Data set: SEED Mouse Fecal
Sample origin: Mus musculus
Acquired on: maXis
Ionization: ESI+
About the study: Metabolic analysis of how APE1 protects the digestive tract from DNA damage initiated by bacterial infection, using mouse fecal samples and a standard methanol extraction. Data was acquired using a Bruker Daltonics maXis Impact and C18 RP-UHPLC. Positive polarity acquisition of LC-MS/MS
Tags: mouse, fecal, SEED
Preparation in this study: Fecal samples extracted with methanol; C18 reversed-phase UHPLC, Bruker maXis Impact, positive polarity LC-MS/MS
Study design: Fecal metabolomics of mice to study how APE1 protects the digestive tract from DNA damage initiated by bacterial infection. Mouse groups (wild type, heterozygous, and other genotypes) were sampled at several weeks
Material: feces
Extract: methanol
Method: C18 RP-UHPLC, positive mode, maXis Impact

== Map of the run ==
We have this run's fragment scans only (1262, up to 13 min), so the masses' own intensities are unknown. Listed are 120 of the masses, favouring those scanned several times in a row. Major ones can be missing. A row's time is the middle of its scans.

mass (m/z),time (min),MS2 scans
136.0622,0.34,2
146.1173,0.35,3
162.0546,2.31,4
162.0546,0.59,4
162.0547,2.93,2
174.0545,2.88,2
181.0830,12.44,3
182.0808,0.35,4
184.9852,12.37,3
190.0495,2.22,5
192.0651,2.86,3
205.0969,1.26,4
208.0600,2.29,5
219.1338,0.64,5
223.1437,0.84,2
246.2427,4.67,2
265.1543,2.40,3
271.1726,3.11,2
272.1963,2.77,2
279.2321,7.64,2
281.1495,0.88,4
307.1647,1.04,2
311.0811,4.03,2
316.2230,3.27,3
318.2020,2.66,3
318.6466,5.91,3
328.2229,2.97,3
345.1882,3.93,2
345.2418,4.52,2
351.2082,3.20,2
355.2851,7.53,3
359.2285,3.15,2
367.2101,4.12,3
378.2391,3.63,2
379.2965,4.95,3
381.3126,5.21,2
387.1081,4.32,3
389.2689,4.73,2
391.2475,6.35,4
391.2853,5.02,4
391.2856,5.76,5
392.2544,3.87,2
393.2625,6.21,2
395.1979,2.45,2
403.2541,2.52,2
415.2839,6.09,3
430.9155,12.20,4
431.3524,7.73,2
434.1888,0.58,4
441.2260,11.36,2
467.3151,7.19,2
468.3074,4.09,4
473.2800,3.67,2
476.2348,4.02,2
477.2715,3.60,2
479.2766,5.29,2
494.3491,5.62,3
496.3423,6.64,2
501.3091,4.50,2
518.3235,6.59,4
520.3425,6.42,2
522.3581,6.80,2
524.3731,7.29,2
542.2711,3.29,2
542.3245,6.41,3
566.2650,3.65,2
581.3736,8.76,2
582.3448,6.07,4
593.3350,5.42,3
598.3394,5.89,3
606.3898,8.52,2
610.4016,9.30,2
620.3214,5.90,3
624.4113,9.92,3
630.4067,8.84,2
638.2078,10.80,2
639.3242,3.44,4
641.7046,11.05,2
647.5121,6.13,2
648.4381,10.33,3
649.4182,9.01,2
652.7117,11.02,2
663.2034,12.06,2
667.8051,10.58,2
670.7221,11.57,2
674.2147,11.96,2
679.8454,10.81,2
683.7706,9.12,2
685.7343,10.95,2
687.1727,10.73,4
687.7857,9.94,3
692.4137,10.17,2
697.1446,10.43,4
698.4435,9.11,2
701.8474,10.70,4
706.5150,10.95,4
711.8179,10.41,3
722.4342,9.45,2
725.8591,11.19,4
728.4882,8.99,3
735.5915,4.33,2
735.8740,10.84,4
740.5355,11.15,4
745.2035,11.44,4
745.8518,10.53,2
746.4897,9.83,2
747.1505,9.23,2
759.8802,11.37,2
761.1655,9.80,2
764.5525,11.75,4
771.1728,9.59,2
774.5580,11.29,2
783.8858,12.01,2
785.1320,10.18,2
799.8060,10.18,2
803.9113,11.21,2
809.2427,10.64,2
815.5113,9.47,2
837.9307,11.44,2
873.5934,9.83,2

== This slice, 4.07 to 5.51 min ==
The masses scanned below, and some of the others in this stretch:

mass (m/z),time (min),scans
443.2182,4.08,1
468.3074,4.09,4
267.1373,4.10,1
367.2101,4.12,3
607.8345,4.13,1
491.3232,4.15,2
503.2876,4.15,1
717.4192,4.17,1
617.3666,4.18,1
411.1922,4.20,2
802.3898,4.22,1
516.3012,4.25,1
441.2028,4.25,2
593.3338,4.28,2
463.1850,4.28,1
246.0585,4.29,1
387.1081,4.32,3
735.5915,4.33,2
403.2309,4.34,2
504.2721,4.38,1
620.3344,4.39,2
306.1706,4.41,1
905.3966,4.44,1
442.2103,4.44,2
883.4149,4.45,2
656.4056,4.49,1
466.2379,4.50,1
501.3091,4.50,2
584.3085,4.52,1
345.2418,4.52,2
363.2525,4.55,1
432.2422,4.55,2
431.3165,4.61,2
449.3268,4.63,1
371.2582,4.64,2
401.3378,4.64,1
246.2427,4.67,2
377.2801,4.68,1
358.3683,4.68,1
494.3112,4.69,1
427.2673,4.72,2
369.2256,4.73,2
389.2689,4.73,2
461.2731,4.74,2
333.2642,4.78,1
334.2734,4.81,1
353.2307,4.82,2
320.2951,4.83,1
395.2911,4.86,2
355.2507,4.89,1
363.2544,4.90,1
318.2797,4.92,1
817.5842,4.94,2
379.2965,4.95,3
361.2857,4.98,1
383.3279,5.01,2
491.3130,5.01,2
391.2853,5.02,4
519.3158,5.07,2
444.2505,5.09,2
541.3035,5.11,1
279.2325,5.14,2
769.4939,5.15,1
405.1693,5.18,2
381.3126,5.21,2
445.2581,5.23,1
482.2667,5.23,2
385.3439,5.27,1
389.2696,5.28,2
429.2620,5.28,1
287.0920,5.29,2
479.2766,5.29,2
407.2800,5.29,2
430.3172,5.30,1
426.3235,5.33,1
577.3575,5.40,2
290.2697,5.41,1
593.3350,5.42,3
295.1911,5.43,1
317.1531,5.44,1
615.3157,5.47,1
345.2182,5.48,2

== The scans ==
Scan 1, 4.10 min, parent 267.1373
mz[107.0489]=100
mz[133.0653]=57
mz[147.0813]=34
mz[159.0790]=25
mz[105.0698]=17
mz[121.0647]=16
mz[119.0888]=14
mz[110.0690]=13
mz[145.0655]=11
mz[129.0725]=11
The ion is C18H19O2+. (p = 0.96).
Annotated peaks: m/z 159.0790 C11H11O+; m/z 147.0813 C10H11O+; m/z 145.0655 C10H9O+; m/z 133.0653 C9H9O+; m/z 121.0647 C8H9O+; m/z 107.0489 C7H7O+; m/z 105.0698 C8H9+

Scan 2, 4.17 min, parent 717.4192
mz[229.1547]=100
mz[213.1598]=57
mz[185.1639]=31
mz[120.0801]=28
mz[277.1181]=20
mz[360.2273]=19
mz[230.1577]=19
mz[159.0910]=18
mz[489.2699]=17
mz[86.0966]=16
Ion C36H57N6O9+, likely [M+H]+ of C36H56N6O9; structure open. (p = 0.93).
Annotated peaks: m/z 229.1547 C11H21N2O3+; m/z 213.1598 C11H21N2O2+; m/z 185.1639 C10H21N2O+; m/z 159.0910 C10H11N2+; m/z 120.0801 C8H10N+; m/z 86.0966 C5H12N+

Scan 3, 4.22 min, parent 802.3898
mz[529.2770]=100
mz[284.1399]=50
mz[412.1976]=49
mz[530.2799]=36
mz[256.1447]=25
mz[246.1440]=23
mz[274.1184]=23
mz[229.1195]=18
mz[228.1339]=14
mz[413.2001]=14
Ion C40H52N9O9+, likely [M+H]+ of C40H51N9O9; structure open. (p = 0.93). Class: Carboxylic acids and derivatives.
Ranked candidates for C40H51N9O9 [M+H]+: CC(C)C(NC(=O)C(CCC(N)=O)NC(=O)C(Cc1c[nH]c2ccccc12)NC(=O)C1CCCN1C(=O)C(Cc1c[nH]c2ccccc12)NC(=O)C(N)CO)C(=O)O (in silico) (18%); other (82%)
Annotated peaks: m/z 256.1447 C15H18N3O+

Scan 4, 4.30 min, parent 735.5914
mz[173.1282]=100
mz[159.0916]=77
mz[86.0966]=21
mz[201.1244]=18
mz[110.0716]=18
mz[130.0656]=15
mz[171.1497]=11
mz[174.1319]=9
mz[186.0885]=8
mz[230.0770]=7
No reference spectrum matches. Tentative formulas, best first: C43H79N2O7+, score 0.11. By mass alone: 130.0656 C9H8N+, 86.0966 C5H12N+. Commonly read as 130.0656 (indole methylene), 86.0966 (leucine or isoleucine immonium), though other structures fit.

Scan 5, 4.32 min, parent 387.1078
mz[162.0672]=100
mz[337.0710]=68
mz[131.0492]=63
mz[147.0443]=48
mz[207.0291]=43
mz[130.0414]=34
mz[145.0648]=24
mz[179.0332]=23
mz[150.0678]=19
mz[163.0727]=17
Neutral formula C20H18O8 ([M+H]+); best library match Cleomiscosin A, SMILES COc1cc(C2Oc3c(OC)cc4ccc(=O)oc4c3OC2CO)ccc1O. Compound class: Coumarinolignans.
Annotated peaks: m/z 337.0710 C19H13O6+; m/z 207.0291 C10H7O5+; m/z 179.0332 C9H7O4+; m/z 147.0443 C9H7O2+; m/z 145.0648 C10H9O+; m/z 131.0492 C9H7O+

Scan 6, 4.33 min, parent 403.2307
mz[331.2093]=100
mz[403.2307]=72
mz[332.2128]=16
Ion C18H36NaO8+, likely [M+Na]+ of C18H36O8; structure open. (p = 0.85)

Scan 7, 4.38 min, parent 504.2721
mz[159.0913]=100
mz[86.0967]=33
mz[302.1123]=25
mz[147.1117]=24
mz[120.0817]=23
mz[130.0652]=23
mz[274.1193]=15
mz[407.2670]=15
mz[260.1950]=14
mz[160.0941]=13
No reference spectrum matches. Formula: undetermined. By mass alone: 147.1117 C6H15N2O2+, 86.0967 C5H12N+. Commonly read as 86.0967 (leucine or isoleucine immonium), though other structures fit.

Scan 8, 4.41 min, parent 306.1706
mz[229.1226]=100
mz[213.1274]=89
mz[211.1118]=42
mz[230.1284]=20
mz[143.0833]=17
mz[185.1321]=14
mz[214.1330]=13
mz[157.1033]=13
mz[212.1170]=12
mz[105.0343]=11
Ion C17H24NO4+, likely [M+NH4]+ of C17H20O4; structure open. (p = 0.85).
Annotated peaks: m/z 229.1226 C15H17O2+ loss of C2H7NO2; m/z 213.1274 C15H17O+ loss of C2H7NO3; m/z 211.1118 C15H15O+; m/z 185.1321 C14H17+; m/z 105.0343 C7H5O+

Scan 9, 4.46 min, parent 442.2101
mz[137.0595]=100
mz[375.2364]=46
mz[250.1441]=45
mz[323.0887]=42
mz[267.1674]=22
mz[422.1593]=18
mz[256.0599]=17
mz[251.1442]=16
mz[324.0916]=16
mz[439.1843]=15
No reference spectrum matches. Formula: undetermined.

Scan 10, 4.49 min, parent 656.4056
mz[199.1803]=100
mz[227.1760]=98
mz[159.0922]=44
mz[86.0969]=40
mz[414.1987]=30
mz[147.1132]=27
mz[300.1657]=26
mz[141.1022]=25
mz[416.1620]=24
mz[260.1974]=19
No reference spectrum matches. Formula: undetermined. By mass alone: 86.0969 C5H12N+. Commonly read as 86.0969 (leucine or isoleucine immonium), though other structures fit.

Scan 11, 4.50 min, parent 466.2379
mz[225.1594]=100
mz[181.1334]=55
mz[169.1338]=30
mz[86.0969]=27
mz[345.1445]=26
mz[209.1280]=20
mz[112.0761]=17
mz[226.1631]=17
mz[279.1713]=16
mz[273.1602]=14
Ion C23H36N3O5S+, likely [M+H]+ of C23H35N3O5S; structure open. (p = 0.88).
Annotated peaks: m/z 273.1602 C16H21N2O2+; m/z 225.1594 C12H21N2O2+; m/z 209.1280 C11H17N2O2+; m/z 181.1334 C10H17N2O+; m/z 169.1338 C9H17N2O+; m/z 112.0761 C6H10NO+; m/z 86.0969 C5H12N+

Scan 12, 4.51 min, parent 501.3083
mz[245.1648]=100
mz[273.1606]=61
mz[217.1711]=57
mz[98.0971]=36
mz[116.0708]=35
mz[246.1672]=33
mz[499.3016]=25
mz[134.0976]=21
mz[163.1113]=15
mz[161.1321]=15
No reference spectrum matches. Formula: undetermined. By mass alone: 116.0708 C5H10NO2+, 98.0971 C6H12N+.

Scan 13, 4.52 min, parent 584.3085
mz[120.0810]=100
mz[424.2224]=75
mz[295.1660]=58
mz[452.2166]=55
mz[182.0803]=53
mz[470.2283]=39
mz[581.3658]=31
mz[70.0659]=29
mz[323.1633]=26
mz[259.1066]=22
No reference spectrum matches. Formula: undetermined. By mass alone: 120.0810 C8H10N+, 70.0659 C4H8N+. Commonly read as 120.0810 (phenylalanine immonium), 70.0659 (proline immonium), though other structures fit.

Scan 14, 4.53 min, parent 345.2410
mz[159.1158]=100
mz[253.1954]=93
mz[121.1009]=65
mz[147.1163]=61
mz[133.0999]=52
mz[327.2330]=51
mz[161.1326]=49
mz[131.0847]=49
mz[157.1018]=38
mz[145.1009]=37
Level 3: related to the [M+H-2H2O]+ ion of 1beta,3alpha,7alpha-Trihydroxy-5beta-cholan-24-oic Acid, CC(CCC(=O)O)C1CCC2C3C(O)CC4CC(O)CC(O)C4(C)C3CCC12C, with -C2H4 (-28.0313 Da). Ion formula C22H33O3+. Treat the relationship as a lead only.
Annotated peaks: m/z 327.2330 C22H31O2+ loss of H2O; m/z 161.1326 C12H17+; m/z 159.1158 C12H15+; m/z 157.1018 C12H13+; m/z 147.1163 C11H15+; m/z 145.1009 C11H13+; m/z 133.0999 C10H13+; m/z 131.0847 C10H11+; m/z 121.1009 C9H13+

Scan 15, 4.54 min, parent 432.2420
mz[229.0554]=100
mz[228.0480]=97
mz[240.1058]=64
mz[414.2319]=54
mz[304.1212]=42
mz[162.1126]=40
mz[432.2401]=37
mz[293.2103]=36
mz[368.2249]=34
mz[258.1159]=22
Ion C21H38NO6S+, likely [M+H]+ of C21H37NO6S; structure open. (p = 0.72).
Annotated peaks: m/z 432.2401 C21H38NO6S+ precursor; m/z 414.2319 C21H36NO5S+ loss of H2O; m/z 368.2249 C20H34NO3S+ loss of CH2O2 + H2O; m/z 304.1212 C13H22NO5S+; m/z 293.2103 C18H29O3+; m/z 258.1159 C12H20NO3S+; m/z 240.1058 C12H18NO2S+; m/z 162.1126 C7H16NO3+

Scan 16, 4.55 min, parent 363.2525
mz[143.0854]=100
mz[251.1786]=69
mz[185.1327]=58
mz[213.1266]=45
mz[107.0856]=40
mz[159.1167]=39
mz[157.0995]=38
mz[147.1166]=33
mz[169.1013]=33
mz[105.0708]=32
The ion is C22H35O4+. (p = 0.98).
Ranked candidates: Bisnorcholic acid, CC(C(=O)O)C1CCC2C3C(O)CC4CC(O)CCC4(C)C3CC(O)C12C as [M+H-H2O]+ (7%); CC1C(=O)OC2CC3C4CCC5CC(O)CCC5(C)C4CC(O)C3(C)C21 as [M+H]+ (6%); Dinoravicholic acid, CC(C(=O)O)C1C(O)CC2C3C(O)CC4CC(O)CCC4(C)C3CCC21C as [M+H-H2O]+ (6%); other (81%)
Annotated peaks: m/z 251.1786 C19H23+; m/z 185.1327 C14H17+; m/z 169.1013 C13H13+; m/z 159.1167 C12H15+; m/z 147.1166 C11H15+; m/z 143.0854 C11H11+; m/z 107.0856 C8H11+; m/z 105.0708 C8H9+

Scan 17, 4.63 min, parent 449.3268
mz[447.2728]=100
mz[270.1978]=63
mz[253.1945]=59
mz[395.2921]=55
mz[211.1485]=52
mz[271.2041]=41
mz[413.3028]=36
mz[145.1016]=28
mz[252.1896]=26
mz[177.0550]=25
The ion is C27H45O5+. (p = 0.95). Class: Steroids and steroid derivatives. A better scan would help confirm this.
Annotated peaks: m/z 413.3028 C27H41O3+ loss of 2 H2O; m/z 395.2921 C27H39O2+ loss of 3 H2O; m/z 271.2041 C19H27O+; m/z 211.1485 C16H19+; m/z 177.0550 C10H9O3+; m/z 145.1016 C11H13+

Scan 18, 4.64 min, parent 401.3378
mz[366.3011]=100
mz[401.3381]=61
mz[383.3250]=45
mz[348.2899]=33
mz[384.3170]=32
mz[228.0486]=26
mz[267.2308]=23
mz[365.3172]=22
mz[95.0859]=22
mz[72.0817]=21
Ion C22H45N2O4+, likely [M+H]+ of C22H44N2O4; structure open. (p = 0.96).
Annotated peaks: m/z 401.3381 C22H45N2O4+ precursor; m/z 383.3250 C22H43N2O3+ loss of H2O; m/z 366.3011 C22H40NO3+ loss of H2O + NH3; m/z 365.3172 C22H41N2O2+ loss of 2 H2O; m/z 348.2899 C22H38NO2+ loss of 2 H2O + NH3; m/z 267.2308 C17H31O2+; m/z 95.0859 C7H11+; m/z 72.0817 C4H10N+

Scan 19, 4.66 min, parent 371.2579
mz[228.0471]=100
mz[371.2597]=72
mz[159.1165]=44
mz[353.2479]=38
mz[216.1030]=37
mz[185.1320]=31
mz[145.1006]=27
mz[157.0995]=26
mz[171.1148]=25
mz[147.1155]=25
The ion is C24H35O3+. (p = 0.98).
Annotated peaks: m/z 371.2597 C24H35O3+ precursor; m/z 353.2479 C24H33O2+ loss of H2O; m/z 185.1320 C14H17+; m/z 159.1165 C12H15+; m/z 147.1155 C11H15+; m/z 145.1006 C11H13+

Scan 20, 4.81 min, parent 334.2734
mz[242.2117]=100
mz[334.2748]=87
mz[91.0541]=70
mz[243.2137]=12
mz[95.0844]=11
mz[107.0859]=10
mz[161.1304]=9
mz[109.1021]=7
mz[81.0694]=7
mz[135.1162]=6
Ion C21H36NO2+, likely [M]+ of C21H36NO2; structure open. (p = 0.82).
Ranked candidates for C21H36NO2 [M]+: C[N+](C)(CCCCCCCCCCCC(=O)O)Cc1ccccc1 (in silico) (21%); other (79%)
Annotated peaks: m/z 334.2748 C21H36NO2+ precursor; m/z 242.2117 C14H28NO2+ loss of C7H8; m/z 135.1162 C10H15+; m/z 109.1021 C8H13+; m/z 107.0859 C8H11+; m/z 95.0844 C7H11+; m/z 91.0541 C7H7+; m/z 81.0694 C6H9+

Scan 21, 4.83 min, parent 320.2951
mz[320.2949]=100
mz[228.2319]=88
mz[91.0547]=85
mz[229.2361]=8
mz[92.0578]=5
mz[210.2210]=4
Ion C21H38NO+, likely [M]+ of C21H38NO; structure open. (p = 0.92). Class: Benzene and substituted derivatives.
Ranked candidates for C21H38NO [M]+: benzyl-(12-hydroxydodecyl)-dimethylazanium, C[N+](C)(CCCCCCCCCCCCO)Cc1ccccc1 (48%); benzyl-(2-hydroxydodecyl)-dimethylazanium, CCCCCCCCCCC(O)C[N+](C)(C)Cc1ccccc1 (12%); benzyl-(11-hydroxydodecyl)-dimethylazanium, CC(O)CCCCCCCCCC[N+](C)(C)Cc1ccccc1 (10%); other (30%)
Annotated peaks: m/z 320.2949 C21H38NO+ precursor; m/z 228.2319 C14H30NO+ loss of C7H8; m/z 210.2210 C14H28N+; m/z 91.0547 C7H7+

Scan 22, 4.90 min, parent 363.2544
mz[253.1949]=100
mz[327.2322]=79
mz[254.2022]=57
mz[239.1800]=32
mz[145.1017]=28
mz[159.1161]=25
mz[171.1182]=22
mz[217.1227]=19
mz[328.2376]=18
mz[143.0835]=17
The ion is C22H35O4+. (p = 1.00). Class: Steroids and steroid derivatives.
Annotated peaks: m/z 327.2322 C22H31O2+ loss of 2 H2O; m/z 253.1949 C19H25+; m/z 217.1227 C14H17O2+; m/z 171.1182 C13H15+; m/z 159.1161 C12H15+; m/z 145.1017 C11H13+

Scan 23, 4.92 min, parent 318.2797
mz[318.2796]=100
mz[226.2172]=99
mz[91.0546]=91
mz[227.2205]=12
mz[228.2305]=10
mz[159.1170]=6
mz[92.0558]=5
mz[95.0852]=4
Ion C21H36NO+, likely [M]+ of C21H36NO; structure open. (p = 0.91). Class: Benzene and substituted derivatives.
Ranked candidates for C21H36NO [M]+: CC(=O)CCCCCCCCCC[N+](C)(C)Cc1ccccc1 (in silico) (20%); benzyl-dodecanoyl-dimethylazanium, CCCCCCCCCCCC(=O)[N+](C)(C)Cc1ccccc1 (3%); other (77%)
Annotated peaks: m/z 318.2796 C21H36NO+ precursor; m/z 228.2305 C14H30NO+ loss of C7H6; m/z 226.2172 C14H28NO+ loss of C7H8; m/z 159.1170 C12H15+; m/z 95.0852 C7H11+; m/z 91.0546 C7H7+

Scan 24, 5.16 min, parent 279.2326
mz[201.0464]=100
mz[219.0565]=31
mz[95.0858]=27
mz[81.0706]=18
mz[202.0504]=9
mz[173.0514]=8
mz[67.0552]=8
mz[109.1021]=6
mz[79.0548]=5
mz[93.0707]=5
The ion is C18H31O2+. Much of the strong signal is not assigned to this ion.

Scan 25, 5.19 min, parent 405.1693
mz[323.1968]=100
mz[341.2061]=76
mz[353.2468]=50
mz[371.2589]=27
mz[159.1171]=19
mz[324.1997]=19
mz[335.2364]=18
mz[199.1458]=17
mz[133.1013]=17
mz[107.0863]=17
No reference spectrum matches. Formula: undetermined. By mass alone: 159.1171 C12H15+, 107.0863 C8H11+.

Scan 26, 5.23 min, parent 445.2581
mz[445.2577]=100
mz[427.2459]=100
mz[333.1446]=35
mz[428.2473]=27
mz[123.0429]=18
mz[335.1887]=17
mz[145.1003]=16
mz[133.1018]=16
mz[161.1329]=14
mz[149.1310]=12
Ion C24H38NaO6+, likely [M+Na]+ of C24H38O6; structure open. (p = 0.89). Class: Steroids and steroid derivatives. A better scan would help confirm this.
Annotated peaks: m/z 445.2577 C24H38NaO6+ precursor; m/z 427.2459 C24H36NaO5+ loss of H2O; m/z 335.1887 C19H27O5+; m/z 161.1329 C12H17+; m/z 133.1018 C10H13+

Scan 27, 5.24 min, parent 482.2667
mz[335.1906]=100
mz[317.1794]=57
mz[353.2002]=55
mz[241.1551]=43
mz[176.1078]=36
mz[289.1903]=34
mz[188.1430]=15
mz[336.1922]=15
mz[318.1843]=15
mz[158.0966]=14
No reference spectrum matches. Tentative formulas, best first: C27H36N3O5+, score 0.10.

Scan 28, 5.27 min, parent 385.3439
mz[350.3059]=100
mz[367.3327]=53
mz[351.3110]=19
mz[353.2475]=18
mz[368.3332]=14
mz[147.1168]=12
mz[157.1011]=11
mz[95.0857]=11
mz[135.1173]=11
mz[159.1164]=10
Best ion formula, uncertain: C22H45N2O3+. (p = 0.69).
Annotated peaks: m/z 367.3327 C22H43N2O2+ loss of H2O; m/z 350.3059 C22H40NO2+ loss of H2O + NH3; m/z 159.1164 C12H15+; m/z 157.1011 C12H13+; m/z 147.1168 C11H15+; m/z 135.1173 C10H15+; m/z 95.0857 C7H11+

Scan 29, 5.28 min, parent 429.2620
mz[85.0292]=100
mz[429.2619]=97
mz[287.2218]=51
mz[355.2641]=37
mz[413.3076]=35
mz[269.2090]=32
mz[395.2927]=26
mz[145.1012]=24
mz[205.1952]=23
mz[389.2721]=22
Best ion formula, uncertain: C24H38NaO5+. A better scan would help confirm this. (p = 0.78).
Annotated peaks: m/z 429.2619 C24H38NaO5+ precursor; m/z 389.2721 C24H37O4+ loss of HNaO; m/z 287.2218 C16H31O4+; m/z 205.1952 C15H25+; m/z 145.1012 C11H13+; m/z 85.0292 C4H5O2+

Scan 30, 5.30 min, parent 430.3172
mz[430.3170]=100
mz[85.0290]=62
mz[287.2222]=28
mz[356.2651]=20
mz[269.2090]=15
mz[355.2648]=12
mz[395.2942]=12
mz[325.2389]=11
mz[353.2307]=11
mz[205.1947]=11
[M+H]+ of CAR 16:1;O2, C23H43NO6 (rule-based lipid annotation).
Annotated peaks: m/z 430.3170 C23H44NO6+ precursor; m/z 353.2307 C20H33O5+; m/z 325.2389 C19H33O4+; m/z 287.2222 C16H31O4+; m/z 269.2090 C16H29O3+; m/z 205.1947 C15H25+; m/z 85.0290 C4H5O2+

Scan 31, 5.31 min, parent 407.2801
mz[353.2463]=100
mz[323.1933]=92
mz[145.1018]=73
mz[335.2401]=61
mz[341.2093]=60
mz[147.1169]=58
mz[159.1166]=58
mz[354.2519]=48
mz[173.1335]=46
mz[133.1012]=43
Ion C24H39O5+, likely [M+H]+ of C24H38O5; structure open. (p = 0.91).
Annotated peaks: m/z 353.2463 C24H33O2+ loss of 3 H2O; m/z 341.2093 C22H29O3+; m/z 335.2401 C24H31O+; m/z 173.1335 C13H17+; m/z 159.1166 C12H15+; m/z 147.1169 C11H15+; m/z 145.1018 C11H13+; m/z 133.1012 C10H13+

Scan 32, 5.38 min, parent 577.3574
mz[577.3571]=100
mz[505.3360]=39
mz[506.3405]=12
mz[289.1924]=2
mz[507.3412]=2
Ion C27H54NaO11+, likely [M+Na]+ of C27H54O11; structure open. (p = 0.87) Class: Organooxygen compounds. Another ion of the same compound would help confirm this.

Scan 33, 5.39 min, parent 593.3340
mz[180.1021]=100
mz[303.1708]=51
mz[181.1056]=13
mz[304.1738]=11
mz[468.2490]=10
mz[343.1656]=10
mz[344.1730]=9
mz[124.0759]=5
Appears at about the same time as scan 32, and the two masses fit one molecule, C27H54O11, as [M+Na]+ there and [M+K]+ here. Going by this scan only: Tentatively Urobilinogen, CCC1=C(C)C(Cc2[nH]c(Cc3[nH]c(CC4NC(=O)C(C)=C4CC)c(C)c3CCC(=O)O)c(CCC(=O)O)c2C)NC1=O (C33H44N4O6, [M+H]+). (p = 0.65). Class: Tetrapyrroles and derivatives.
Ranked candidates for C33H44N4O6 [M+H]+: Urobilinogen, CCC1=C(C)C(Cc2[nH]c(Cc3[nH]c(CC4NC(=O)C(C)=C4CC)c(C)c3CCC(=O)O)c(CCC(=O)O)c2C)NC1=O (65%); CCC1=C(C)C(Cc2[nH]c(Cc3[nH]c(CC4NC(=O)C(CC)=C4C)c(C)c3CCC(=O)O)c(CCC(=O)O)c2C)NC1=O (6%); other (29%)
Annotated peaks: m/z 343.1656 C19H23N2O4+; m/z 303.1708 C17H23N2O3+; m/z 180.1021 C10H14NO2+; m/z 124.0759 C7H10NO+

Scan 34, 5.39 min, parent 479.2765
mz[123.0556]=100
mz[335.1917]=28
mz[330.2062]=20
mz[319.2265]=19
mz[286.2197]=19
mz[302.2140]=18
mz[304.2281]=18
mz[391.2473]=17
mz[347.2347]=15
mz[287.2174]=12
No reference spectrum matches. Formula: undetermined. Precursor loses C5H8O4 to 347.2347.

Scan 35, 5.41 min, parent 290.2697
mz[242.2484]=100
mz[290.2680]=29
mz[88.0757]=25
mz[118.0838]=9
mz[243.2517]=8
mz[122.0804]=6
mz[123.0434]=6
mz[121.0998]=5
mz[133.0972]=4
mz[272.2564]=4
Ion C16H36NO3+, likely [M+H]+ of C16H35NO3; structure open. (p = 0.80). Class: Organonitrogen compounds.
Ranked candidates for C16H35NO3 [M+H]+: N,N-bis(2-hydroxyethyl)dodecan-1-amine oxide, CCCCCCCCCCCC[N+]([O-])(CCO)CCO (46%); other (54%)
Annotated peaks: m/z 290.2680 C16H36NO3+ precursor; m/z 272.2564 C16H34NO2+ loss of H2O; m/z 242.2484 C15H32NO+ loss of CH4O2; m/z 122.0804 C4H12NO3+; m/z 121.0998 C9H13+; m/z 88.0757 C4H10NO+

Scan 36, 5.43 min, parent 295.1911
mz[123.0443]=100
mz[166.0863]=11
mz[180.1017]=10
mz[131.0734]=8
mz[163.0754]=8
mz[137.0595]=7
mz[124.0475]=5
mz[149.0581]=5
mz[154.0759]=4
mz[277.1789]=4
Ion C17H27O4+, likely [M+H]+ of C17H26O4; structure open. A better scan would help confirm this. (p = 0.70).
Annotated peaks: m/z 277.1789 C17H25O3+ loss of H2O; m/z 163.0754 C10H11O2+; m/z 149.0581 C9H9O2+; m/z 137.0595 C8H9O2+; m/z 123.0443 C7H7O2+

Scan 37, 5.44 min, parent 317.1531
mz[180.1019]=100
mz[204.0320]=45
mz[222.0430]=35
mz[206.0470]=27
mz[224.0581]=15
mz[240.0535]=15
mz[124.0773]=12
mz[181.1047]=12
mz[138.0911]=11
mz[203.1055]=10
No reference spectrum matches. Formula: undetermined. By mass alone: 124.0773 C7H10NO+.

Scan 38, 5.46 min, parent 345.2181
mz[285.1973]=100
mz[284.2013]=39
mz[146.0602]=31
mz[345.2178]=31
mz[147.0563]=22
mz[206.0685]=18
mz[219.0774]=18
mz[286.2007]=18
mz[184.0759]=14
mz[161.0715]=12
Ion C20H29N2O3+, likely [M+H]+ of C20H28N2O3; structure open. (p = 0.85).
Annotated peaks: m/z 345.2178 C20H29N2O3+ precursor; m/z 285.1973 C18H25N2O+ loss of C2H4O2; m/z 284.2013 C19H26NO+ loss of CH3NO2; m/z 219.0774 C11H11N2O3+; m/z 184.0759 C12H10NO+; m/z 161.0715 C9H9N2O+; m/z 147.0563 C8H7N2O+; m/z 146.0602 C9H8NO+

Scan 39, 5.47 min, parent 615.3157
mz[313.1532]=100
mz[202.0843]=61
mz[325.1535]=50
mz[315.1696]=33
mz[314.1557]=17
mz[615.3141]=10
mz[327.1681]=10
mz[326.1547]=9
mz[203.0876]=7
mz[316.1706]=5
Elutes with scan 33, and the two masses fit one molecule, C33H44N4O6, as [M+H]+ there and [M+Na]+ here. Tentatively Urobilinogen, CCC1=C(C)C(Cc2[nH]c(Cc3[nH]c(CC4NC(=O)C(C)=C4CC)c(C)c3CCC(=O)O)c(CCC(=O)O)c2C)NC1=O (C33H44N4O6, [M+Na]+). (p = 0.57). Class: Tetrapyrroles and derivatives.
Ranked candidates for C33H44N4O6 [M+Na]+: Urobilinogen, CCC1=C(C)C(Cc2[nH]c(Cc3[nH]c(CC4NC(=O)C(C)=C4CC)c(C)c3CCC(=O)O)c(CCC(=O)O)c2C)NC1=O (57%); CCC1=C(C)C(Cc2[nH]c(Cc3[nH]c(CC4NC(=O)C(CC)=C4C)c(C)c3CCC(=O)O)c(CCC(=O)O)c2C)NC1=O (16%); other (27%)

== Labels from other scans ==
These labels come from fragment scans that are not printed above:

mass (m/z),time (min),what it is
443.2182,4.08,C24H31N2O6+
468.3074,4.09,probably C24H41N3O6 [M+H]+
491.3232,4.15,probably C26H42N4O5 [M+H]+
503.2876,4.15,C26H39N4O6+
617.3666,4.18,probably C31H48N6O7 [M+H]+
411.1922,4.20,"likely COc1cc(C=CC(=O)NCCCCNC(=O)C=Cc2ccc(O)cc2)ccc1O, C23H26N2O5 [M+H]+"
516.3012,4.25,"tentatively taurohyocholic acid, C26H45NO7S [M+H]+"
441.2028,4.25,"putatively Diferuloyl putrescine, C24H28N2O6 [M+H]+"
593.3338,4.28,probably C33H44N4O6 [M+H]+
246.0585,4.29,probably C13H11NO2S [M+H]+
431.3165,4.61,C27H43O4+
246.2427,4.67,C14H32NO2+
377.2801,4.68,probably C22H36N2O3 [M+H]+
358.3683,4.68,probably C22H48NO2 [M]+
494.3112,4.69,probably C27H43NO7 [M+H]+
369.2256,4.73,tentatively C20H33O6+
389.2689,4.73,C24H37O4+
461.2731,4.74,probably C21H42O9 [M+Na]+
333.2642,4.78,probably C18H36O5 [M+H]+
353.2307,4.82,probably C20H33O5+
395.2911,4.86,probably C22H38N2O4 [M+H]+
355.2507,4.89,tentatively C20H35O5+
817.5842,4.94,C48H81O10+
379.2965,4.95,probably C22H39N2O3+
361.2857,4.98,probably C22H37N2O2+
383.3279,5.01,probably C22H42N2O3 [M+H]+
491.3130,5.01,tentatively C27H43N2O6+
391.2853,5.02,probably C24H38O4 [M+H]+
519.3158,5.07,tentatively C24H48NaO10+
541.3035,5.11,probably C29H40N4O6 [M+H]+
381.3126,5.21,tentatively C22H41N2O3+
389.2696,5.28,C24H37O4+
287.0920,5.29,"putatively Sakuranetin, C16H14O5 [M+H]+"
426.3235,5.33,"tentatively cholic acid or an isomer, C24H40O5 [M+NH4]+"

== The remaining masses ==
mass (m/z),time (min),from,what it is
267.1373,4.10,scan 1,C18H19O2+
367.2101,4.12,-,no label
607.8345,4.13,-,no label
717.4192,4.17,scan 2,probably C36H56N6O9 [M+H]+
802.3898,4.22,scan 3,probably C40H51N9O9 [M+H]+
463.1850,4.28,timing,probably [M+Na]+ of the molecule that gives 441.2028 (putatively Diferuloyl putrescine)
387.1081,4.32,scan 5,"putatively Cleomiscosin A, C20H18O8 [M+H]+"
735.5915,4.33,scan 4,no label
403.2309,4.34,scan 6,probably C18H36O8 [M+Na]+
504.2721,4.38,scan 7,no label
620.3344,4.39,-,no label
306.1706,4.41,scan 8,probably C17H20O4 [M+NH4]+
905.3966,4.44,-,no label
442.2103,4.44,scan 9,no label
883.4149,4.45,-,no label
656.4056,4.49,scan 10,no label
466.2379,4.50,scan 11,probably C23H35N3O5S [M+H]+
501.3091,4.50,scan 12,no label
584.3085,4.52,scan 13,no label
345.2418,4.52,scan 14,C22H33O3+
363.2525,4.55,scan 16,C22H35O4+
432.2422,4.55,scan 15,probably C21H37NO6S [M+H]+
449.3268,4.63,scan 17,probably C27H45O5+
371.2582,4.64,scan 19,C24H35O3+
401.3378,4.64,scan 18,probably C22H44N2O4 [M+H]+
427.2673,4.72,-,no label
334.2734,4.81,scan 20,probably C21H36NO2 [M]+
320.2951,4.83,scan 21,probably C21H38NO [M]+
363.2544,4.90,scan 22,C22H35O4+
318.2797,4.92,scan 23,probably C21H36NO [M]+
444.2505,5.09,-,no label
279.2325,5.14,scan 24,probably C18H31O2+ (the spectrum may be mixed)
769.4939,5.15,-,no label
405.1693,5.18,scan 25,no label
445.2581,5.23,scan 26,probably C24H38O6 [M+Na]+
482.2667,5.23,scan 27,no label
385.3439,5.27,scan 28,tentatively C22H45N2O3+
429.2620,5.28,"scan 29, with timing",probably [M+Na]+ of the molecule that gives 407.2800 (C24H38O5)
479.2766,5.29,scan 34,no label
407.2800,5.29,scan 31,probably C24H38O5 [M+H]+
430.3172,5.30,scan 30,"CAR 16:1;O2, C23H43NO6 [M+H]+"
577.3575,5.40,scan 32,probably C27H54O11 [M+Na]+
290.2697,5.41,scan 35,probably C16H35NO3 [M+H]+
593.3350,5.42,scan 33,"tentatively Urobilinogen, C33H44N4O6 [M+H]+"
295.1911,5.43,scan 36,probably C17H26O4 [M+H]+
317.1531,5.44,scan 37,no label
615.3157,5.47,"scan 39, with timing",probably [M+Na]+ of the molecule that gives 593.3350 (tentatively Urobilinogen)
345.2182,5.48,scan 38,probably C20H28N2O3 [M+H]+

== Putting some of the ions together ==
- At 4.25 min, 2 masses probably come from one molecule, putatively Diferuloyl putrescine (C24H28N2O6): 441.2028 [M+H]+ and 463.1850 [M+Na]+.
- At 5.29 min, 2 masses probably come from one molecule, C24H38O5: 407.2800 [M+H]+ and 429.2620 [M+Na]+.
- At 5.42 min, 2 masses probably come from one molecule, tentatively Urobilinogen (C33H44N4O6): 593.3350 [M+H]+ and 615.3157 [M+Na]+.